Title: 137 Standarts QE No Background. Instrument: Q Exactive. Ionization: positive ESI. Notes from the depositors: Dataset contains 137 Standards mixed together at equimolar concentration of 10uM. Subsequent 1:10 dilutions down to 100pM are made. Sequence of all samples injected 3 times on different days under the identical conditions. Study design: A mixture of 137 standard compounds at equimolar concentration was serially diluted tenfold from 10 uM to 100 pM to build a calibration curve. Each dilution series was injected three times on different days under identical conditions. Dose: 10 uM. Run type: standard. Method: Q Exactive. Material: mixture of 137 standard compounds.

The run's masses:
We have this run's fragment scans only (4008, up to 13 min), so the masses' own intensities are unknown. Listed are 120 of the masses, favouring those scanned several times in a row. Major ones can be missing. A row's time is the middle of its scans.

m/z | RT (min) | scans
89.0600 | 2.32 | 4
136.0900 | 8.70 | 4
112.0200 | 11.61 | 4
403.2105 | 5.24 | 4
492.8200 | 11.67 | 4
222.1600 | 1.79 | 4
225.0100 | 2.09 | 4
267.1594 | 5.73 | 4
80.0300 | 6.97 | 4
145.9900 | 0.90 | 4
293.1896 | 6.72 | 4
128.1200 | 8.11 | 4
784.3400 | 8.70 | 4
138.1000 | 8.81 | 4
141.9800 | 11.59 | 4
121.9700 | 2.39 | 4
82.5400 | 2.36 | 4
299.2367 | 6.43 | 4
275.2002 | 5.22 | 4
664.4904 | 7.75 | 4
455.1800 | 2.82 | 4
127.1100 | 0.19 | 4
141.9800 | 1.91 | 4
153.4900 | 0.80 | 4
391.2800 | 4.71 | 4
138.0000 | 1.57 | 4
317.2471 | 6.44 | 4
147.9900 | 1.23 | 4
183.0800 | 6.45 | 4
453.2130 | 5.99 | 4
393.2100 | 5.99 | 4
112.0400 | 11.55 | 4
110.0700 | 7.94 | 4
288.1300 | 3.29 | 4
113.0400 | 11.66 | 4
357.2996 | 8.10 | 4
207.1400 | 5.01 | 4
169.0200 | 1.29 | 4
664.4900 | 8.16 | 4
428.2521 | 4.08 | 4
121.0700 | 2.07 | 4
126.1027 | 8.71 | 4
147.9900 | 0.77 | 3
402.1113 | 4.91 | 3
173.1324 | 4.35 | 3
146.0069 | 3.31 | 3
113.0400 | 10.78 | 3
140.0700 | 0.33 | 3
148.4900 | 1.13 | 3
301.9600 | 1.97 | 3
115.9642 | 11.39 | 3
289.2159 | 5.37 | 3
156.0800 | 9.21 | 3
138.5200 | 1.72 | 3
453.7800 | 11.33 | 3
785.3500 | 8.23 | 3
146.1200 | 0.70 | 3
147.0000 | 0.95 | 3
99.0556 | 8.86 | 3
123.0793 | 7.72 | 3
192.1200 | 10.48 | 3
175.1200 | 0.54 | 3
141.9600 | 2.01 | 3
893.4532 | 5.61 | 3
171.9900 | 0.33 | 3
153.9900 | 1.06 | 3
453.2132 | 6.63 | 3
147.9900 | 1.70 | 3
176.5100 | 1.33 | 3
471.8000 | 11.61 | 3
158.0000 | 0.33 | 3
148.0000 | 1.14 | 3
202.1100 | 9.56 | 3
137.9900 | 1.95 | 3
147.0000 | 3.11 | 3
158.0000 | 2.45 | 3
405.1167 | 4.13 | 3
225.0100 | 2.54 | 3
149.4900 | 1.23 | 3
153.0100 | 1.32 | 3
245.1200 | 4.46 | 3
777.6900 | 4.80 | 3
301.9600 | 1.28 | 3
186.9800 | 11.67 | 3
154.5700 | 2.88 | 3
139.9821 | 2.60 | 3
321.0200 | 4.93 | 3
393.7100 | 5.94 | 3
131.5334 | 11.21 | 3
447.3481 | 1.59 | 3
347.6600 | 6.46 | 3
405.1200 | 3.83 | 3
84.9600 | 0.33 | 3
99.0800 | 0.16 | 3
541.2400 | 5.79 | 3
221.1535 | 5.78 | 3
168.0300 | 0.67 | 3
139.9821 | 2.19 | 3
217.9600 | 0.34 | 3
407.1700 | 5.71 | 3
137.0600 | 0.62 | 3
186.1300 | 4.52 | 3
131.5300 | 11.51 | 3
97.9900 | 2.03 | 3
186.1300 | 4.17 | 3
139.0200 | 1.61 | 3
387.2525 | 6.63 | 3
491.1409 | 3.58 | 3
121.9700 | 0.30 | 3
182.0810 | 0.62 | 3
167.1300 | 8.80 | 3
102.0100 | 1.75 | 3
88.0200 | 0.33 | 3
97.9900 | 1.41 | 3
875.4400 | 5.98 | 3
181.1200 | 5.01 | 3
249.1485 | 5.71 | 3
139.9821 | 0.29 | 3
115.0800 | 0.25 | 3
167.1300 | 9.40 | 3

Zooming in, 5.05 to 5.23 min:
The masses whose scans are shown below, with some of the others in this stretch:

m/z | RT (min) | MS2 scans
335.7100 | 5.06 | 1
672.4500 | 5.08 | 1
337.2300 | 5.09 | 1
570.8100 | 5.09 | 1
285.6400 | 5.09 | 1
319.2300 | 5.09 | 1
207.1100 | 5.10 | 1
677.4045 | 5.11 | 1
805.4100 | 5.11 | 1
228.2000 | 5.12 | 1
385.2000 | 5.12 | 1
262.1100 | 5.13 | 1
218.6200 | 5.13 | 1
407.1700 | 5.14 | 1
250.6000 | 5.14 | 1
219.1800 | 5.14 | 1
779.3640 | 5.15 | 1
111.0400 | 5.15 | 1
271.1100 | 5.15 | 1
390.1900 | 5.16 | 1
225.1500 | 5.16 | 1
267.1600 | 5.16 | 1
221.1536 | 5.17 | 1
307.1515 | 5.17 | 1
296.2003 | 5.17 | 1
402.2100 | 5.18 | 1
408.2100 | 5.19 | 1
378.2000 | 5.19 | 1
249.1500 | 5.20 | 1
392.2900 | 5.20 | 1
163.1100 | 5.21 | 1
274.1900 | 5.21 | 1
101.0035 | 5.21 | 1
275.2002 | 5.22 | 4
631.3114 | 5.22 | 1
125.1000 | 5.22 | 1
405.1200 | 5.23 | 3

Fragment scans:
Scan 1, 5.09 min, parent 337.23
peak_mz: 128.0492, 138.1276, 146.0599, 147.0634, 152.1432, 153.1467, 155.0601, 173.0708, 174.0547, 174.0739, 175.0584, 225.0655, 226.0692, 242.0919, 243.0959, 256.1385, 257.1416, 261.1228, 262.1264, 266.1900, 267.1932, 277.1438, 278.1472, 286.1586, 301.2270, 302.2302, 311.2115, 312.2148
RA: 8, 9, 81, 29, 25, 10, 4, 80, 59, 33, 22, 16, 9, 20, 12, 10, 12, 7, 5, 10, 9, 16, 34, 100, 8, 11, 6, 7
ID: By mass alone: 152.1432 C10H18N+, 138.1276 C9H16N+, 128.0492 C9H6N+.

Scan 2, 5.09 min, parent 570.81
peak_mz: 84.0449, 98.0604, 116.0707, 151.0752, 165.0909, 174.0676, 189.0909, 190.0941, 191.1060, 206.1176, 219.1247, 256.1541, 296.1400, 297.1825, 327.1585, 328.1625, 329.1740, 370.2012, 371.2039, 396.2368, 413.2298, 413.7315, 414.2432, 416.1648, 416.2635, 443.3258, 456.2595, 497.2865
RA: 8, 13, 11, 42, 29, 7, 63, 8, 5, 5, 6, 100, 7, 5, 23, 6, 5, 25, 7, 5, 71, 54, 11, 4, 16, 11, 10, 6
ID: By mass alone: 116.0707 C5H10NO2+, 98.0604 C5H8NO+, 84.0449 C4H6NO+.

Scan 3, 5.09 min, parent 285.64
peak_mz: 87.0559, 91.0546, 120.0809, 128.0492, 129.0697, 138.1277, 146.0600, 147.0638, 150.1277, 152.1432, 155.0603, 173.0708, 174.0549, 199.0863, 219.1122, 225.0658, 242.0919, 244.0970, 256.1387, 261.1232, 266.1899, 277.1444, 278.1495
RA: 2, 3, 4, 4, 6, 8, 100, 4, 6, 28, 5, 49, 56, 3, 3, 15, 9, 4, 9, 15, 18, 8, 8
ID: Unknown.

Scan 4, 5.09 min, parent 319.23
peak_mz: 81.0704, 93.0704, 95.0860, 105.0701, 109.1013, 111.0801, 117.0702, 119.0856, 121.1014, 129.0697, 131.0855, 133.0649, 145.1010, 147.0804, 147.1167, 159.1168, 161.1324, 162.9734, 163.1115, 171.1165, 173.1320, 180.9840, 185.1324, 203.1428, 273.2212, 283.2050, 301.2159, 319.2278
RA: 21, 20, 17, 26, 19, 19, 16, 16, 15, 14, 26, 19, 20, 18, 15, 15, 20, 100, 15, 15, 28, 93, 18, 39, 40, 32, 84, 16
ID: By mass alone: 119.0856 C9H11+, 117.0702 C9H9+, 109.1013 C8H13+, 105.0701 C8H9+, 95.0860 C7H11+, 93.0704 C7H9+, 81.0704 C6H9+.

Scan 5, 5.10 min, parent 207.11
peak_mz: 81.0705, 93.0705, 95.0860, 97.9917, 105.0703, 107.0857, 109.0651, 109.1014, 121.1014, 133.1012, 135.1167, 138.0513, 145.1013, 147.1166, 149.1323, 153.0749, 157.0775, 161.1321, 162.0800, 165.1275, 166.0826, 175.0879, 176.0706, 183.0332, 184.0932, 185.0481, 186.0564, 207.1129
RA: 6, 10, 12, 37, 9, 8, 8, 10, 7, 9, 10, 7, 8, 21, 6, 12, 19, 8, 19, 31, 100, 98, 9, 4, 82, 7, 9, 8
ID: By mass alone: 109.1014 C8H13+, 109.0651 C7H9O+, 107.0857 C8H11+, 95.0860 C7H11+, 93.0705 C7H9+, 81.0705 C6H9+.

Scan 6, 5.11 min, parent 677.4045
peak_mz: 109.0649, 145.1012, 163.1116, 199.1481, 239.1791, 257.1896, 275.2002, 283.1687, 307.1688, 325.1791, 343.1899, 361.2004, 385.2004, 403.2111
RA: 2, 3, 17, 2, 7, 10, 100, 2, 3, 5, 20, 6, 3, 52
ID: No annotation.

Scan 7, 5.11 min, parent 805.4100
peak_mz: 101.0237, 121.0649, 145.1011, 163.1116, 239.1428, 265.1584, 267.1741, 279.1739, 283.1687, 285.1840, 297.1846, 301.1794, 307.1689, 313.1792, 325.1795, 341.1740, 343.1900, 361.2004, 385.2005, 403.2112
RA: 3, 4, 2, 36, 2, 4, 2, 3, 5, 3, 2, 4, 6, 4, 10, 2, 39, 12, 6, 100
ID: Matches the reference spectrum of Cortisone acetate. Formula C23H30O6, ion [2M+H]+, structure CC(=O)OCC(=O)C1(O)CCC2C3CCC4=CC(=O)CCC4(C)C3C(=O)CC21C. Regioisomers cannot be ruled out by MS2.
Fragment ions:
101.0237 = C4H5O3+ (*C(=O)COC(C)=O)
121.0649 = C8H9O+
163.1116 = C11H15O+
239.1428 = C17H19O+
265.1584 = C19H21O+
267.1741 = C19H23O+
279.1739 = C20H23O+
283.1687 = C19H23O2+
285.1840 = C19H25O2+
297.1846 = C20H25O2+
301.1794 = C19H25O3+ (*C1(O)CCC2C3CCC4=CC(=O)CCC4(C)C3C(=O)CC21C)
307.1689 = C21H23O2+
313.1792 = C20H25O3+
325.1795 = C21H25O3+
343.1900 = C21H27O4+ (*CC(=O)C1(O)CCC2C3CCC4=CC(=O)CCC4(C)C3C(=O)CC21C)
361.2004 = C21H29O5+ (*OCC(=O)C1(O)CCC2C3CCC4=CC(=O)CCC4(C)C3C(=O)CC21C)
385.2005 = C23H29O5+
403.2112 = C23H31O6+

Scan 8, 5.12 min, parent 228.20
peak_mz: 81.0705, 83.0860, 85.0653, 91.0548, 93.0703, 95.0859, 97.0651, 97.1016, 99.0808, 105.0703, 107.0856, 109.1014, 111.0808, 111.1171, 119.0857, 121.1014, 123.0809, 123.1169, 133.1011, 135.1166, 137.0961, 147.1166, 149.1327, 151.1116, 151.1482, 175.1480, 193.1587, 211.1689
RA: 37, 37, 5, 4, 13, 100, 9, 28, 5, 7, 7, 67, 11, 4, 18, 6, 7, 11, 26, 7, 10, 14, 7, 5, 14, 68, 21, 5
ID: Unknown.

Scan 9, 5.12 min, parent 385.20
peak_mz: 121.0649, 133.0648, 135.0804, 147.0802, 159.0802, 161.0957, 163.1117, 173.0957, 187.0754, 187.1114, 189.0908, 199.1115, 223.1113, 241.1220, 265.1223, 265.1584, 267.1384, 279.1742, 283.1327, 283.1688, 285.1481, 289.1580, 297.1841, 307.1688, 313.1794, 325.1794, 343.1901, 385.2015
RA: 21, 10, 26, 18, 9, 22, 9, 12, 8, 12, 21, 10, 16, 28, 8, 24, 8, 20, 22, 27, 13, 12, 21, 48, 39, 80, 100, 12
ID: Elutes with scan 7, and the two masses fit one molecule, C23H30O6, as [2M+H]+ there and [M+H-H2O]+ here. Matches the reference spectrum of Cortisone acetate. Formula C23H30O6, ion [M+H-H2O]+, structure CC(=O)OCC(=O)C1(O)CCC2C3CCC4=CC(=O)CCC4(C)C3C(=O)CC21C. Stereochemistry is not determined.
Fragment ions:
121.0649 = C8H9O+
133.0648 = C9H9O+
135.0804 = C9H11O+
147.0802 = C10H11O+
159.0802 = C11H11O+
161.0957 = C11H13O+
163.1117 = C11H15O+
173.0957 = C12H13O+
187.0754 = C12H11O2+
187.1114 = C13H15O+
189.0908 = C12H13O2+
199.1115 = C14H15O+
223.1113 = C16H15O+
241.1220 = C16H17O2+
265.1584 = C19H21O+
267.1384 = C18H19O2+
279.1742 = C20H23O+
283.1327 = C18H19O3+
283.1688 = C19H23O2+
289.1580 = C21H21O+
297.1841 = C20H25O2+
307.1688 = C21H23O2+
313.1794 = C20H25O3+
325.1794 = C21H25O3+
343.1901 = C21H27O4+
385.2015 = C23H29O5+ (precursor)

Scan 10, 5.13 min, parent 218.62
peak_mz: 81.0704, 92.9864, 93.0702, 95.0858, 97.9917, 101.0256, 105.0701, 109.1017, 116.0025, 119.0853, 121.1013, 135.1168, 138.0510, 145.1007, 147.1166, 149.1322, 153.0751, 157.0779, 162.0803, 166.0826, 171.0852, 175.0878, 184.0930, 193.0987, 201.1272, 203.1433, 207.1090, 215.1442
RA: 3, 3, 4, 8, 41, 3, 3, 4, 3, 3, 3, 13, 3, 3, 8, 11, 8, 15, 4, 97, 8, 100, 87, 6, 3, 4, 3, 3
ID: Unassigned.

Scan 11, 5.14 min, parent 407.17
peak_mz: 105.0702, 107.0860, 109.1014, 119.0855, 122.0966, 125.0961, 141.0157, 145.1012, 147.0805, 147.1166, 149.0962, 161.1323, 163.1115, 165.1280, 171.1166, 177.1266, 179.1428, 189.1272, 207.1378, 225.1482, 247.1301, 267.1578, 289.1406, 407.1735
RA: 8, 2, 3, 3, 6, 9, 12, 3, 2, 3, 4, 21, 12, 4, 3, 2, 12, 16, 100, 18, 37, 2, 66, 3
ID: By mass alone: 161.1323 C12H17+, 122.0966 C8H12N+, 105.0702 C8H9+.

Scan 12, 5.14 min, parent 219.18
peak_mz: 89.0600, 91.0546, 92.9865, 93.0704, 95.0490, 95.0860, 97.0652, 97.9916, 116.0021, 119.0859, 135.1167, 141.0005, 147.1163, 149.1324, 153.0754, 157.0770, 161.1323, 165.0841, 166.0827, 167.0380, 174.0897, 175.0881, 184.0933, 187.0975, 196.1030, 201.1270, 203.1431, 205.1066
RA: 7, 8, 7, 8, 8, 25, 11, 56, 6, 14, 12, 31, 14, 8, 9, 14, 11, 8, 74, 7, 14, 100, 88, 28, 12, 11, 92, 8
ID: Unknown.

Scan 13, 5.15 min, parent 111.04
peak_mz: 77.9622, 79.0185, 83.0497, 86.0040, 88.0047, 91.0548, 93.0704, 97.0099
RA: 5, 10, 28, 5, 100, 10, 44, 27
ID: Not annotated.

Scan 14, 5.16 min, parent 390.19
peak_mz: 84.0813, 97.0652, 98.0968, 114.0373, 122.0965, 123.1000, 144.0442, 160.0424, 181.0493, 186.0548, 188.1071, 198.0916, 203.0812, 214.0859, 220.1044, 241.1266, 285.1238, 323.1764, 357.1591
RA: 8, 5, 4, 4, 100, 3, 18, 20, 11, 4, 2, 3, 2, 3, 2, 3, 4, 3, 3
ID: By mass alone: 122.0965 C8H12N+, 97.0652 C6H9O+, 84.0813 C5H10N+.

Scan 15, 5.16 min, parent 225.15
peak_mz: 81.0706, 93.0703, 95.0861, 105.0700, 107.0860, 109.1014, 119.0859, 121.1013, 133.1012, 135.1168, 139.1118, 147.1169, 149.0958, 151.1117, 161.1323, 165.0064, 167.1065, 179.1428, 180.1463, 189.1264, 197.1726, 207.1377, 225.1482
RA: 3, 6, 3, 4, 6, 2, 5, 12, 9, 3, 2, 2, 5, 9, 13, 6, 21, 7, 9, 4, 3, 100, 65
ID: By mass alone: 161.1323 C12H17+, 133.1012 C10H13+, 121.1013 C9H13+, 107.0860 C8H11+, 93.0703 C7H9+.

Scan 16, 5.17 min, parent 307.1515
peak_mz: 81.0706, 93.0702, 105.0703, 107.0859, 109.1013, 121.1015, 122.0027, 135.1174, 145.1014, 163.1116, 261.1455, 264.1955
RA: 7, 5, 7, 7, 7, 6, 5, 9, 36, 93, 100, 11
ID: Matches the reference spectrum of Dihydroartemisinin. Formula C15H24O5, ion [M+Na]+, structure CC1CCC2C(C)C(O)OC3OC4(C)CCC1C32OO4. A positional isomer or stereoisomer could give the same spectrum.
Fragment ions:
81.0706 = C6H9+
93.0702 = C7H9+
105.0703 = C8H9+
107.0859 = C8H11+
145.1014 = C11H13+
163.1116 = C11H15O+
261.1455 = C14H22NaO3+

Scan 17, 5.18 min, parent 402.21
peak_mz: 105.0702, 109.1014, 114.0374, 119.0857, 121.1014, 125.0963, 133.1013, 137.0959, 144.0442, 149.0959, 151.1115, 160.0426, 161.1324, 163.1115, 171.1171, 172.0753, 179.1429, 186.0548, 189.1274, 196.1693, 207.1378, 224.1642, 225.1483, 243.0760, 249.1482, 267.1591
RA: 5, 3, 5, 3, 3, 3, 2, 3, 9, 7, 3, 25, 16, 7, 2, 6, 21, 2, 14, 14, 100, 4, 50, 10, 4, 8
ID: By mass alone: 161.1324 C12H17+.

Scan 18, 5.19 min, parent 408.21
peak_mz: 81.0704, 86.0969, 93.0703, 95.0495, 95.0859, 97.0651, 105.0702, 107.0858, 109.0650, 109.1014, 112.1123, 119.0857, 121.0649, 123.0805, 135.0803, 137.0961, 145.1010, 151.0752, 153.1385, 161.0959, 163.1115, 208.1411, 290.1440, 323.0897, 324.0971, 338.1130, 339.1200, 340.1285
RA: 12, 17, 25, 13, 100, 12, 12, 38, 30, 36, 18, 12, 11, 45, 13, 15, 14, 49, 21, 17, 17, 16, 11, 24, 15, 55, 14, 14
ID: By mass alone: 153.1385 C9H17N2+, 145.1010 C11H13+, 119.0857 C9H11+, 112.1123 C7H14N+, 109.1014 C8H13+, 109.0650 C7H9O+, 107.0858 C8H11+, 105.0702 C8H9+, 97.0651 C6H9O+, 95.0859 C7H11+, 95.0495 C6H7O+, 93.0703 C7H9+, 86.0969 C5H12N+, 81.0704 C6H9+.

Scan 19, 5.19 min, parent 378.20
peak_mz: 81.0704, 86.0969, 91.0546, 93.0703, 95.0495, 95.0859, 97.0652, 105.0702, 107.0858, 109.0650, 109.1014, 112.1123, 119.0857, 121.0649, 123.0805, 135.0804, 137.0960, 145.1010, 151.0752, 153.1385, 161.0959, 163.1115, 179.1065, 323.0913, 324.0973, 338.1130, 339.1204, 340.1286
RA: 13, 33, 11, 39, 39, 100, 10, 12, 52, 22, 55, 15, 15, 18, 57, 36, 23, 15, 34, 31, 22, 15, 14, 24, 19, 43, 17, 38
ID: By mass alone: 153.1385 C9H17N2+, 145.1010 C11H13+, 119.0857 C9H11+, 112.1123 C7H14N+, 109.1014 C8H13+, 109.0650 C7H9O+, 107.0858 C8H11+, 105.0702 C8H9+, 97.0652 C6H9O+, 95.0859 C7H11+, 95.0495 C6H7O+, 93.0703 C7H9+, 91.0546 C7H7+, 86.0969 C5H12N+, 81.0704 C6H9+.

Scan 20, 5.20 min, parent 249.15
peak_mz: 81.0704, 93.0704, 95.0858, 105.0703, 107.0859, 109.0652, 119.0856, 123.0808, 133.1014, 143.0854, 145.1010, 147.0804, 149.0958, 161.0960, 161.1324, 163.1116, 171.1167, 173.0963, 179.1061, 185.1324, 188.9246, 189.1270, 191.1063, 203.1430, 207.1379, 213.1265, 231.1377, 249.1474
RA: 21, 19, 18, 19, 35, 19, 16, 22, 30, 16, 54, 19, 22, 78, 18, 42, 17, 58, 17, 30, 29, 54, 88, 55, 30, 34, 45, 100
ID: Dihydroartemisinin, C15H24O5, [M+H-2H2O]+, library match (level 2). SMILES CC1CCC2C(C)C(O)OC3OC4(C)CCC1C32OO4.
Fragment ions:
81.0704 = C6H9+
93.0704 = C7H9+
95.0858 = C7H11+
105.0703 = C8H9+
107.0859 = C8H11+
109.0652 = C7H9O+
119.0856 = C9H11+
123.0808 = C8H11O+
133.1014 = C10H13+
143.0854 = C11H11+
145.1010 = C11H13+
147.0804 = C10H11O+
149.0958 = C10H13O+
161.0960 = C11H13O+
161.1324 = C12H17+
163.1116 = C11H15O+
171.1167 = C13H15+
173.0963 = C12H13O+
179.1061 = C11H15O2+
185.1324 = C14H17+
189.1270 = C13H17O+
191.1063 = C12H15O2+
203.1430 = C14H19O+
213.1265 = C15H17O+
231.1377 = C15H19O2+
249.1474 = C15H21O3+ (precursor)

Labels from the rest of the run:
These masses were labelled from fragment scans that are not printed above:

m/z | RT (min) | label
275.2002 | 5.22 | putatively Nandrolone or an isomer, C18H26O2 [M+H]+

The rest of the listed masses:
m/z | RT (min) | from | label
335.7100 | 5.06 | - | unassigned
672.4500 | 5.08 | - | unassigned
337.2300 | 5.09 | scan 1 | unassigned
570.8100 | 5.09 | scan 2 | unassigned
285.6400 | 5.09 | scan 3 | unassigned
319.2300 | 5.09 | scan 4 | unassigned
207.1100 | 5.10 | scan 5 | unassigned
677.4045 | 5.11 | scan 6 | unassigned
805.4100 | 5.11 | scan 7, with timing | probably [2M+H]+ of the molecule that gives 385.2000 (putatively Cortisone acetate)
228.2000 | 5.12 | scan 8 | unassigned
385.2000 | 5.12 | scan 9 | putatively Cortisone acetate, C23H30O6 [M+H-H2O]+
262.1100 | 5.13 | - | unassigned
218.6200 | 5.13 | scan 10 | unassigned
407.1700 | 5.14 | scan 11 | unassigned
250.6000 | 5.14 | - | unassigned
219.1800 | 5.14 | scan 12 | unassigned
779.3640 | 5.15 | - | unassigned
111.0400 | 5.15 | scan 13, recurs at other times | unassigned (perhaps background, or a peak's tail)
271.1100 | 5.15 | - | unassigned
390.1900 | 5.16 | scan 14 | unassigned
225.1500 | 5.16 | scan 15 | unassigned
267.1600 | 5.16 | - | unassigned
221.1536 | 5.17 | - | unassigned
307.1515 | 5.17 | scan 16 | putatively Dihydroartemisinin, C15H24O5 [M+Na]+
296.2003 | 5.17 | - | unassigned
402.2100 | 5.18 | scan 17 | unassigned
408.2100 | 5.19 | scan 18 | unassigned
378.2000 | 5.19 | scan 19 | unassigned
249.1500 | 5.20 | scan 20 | putatively Dihydroartemisinin, C15H24O5 [M+H-2H2O]+
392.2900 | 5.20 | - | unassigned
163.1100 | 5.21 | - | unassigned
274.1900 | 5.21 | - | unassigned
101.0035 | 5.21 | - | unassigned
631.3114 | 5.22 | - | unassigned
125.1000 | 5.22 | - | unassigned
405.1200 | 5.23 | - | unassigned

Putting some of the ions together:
- At 5.12 min, 2 masses probably come from one molecule, putatively Cortisone acetate (C23H30O6): 385.2000 [M+H-H2O]+ and 805.4100 [2M+H]+.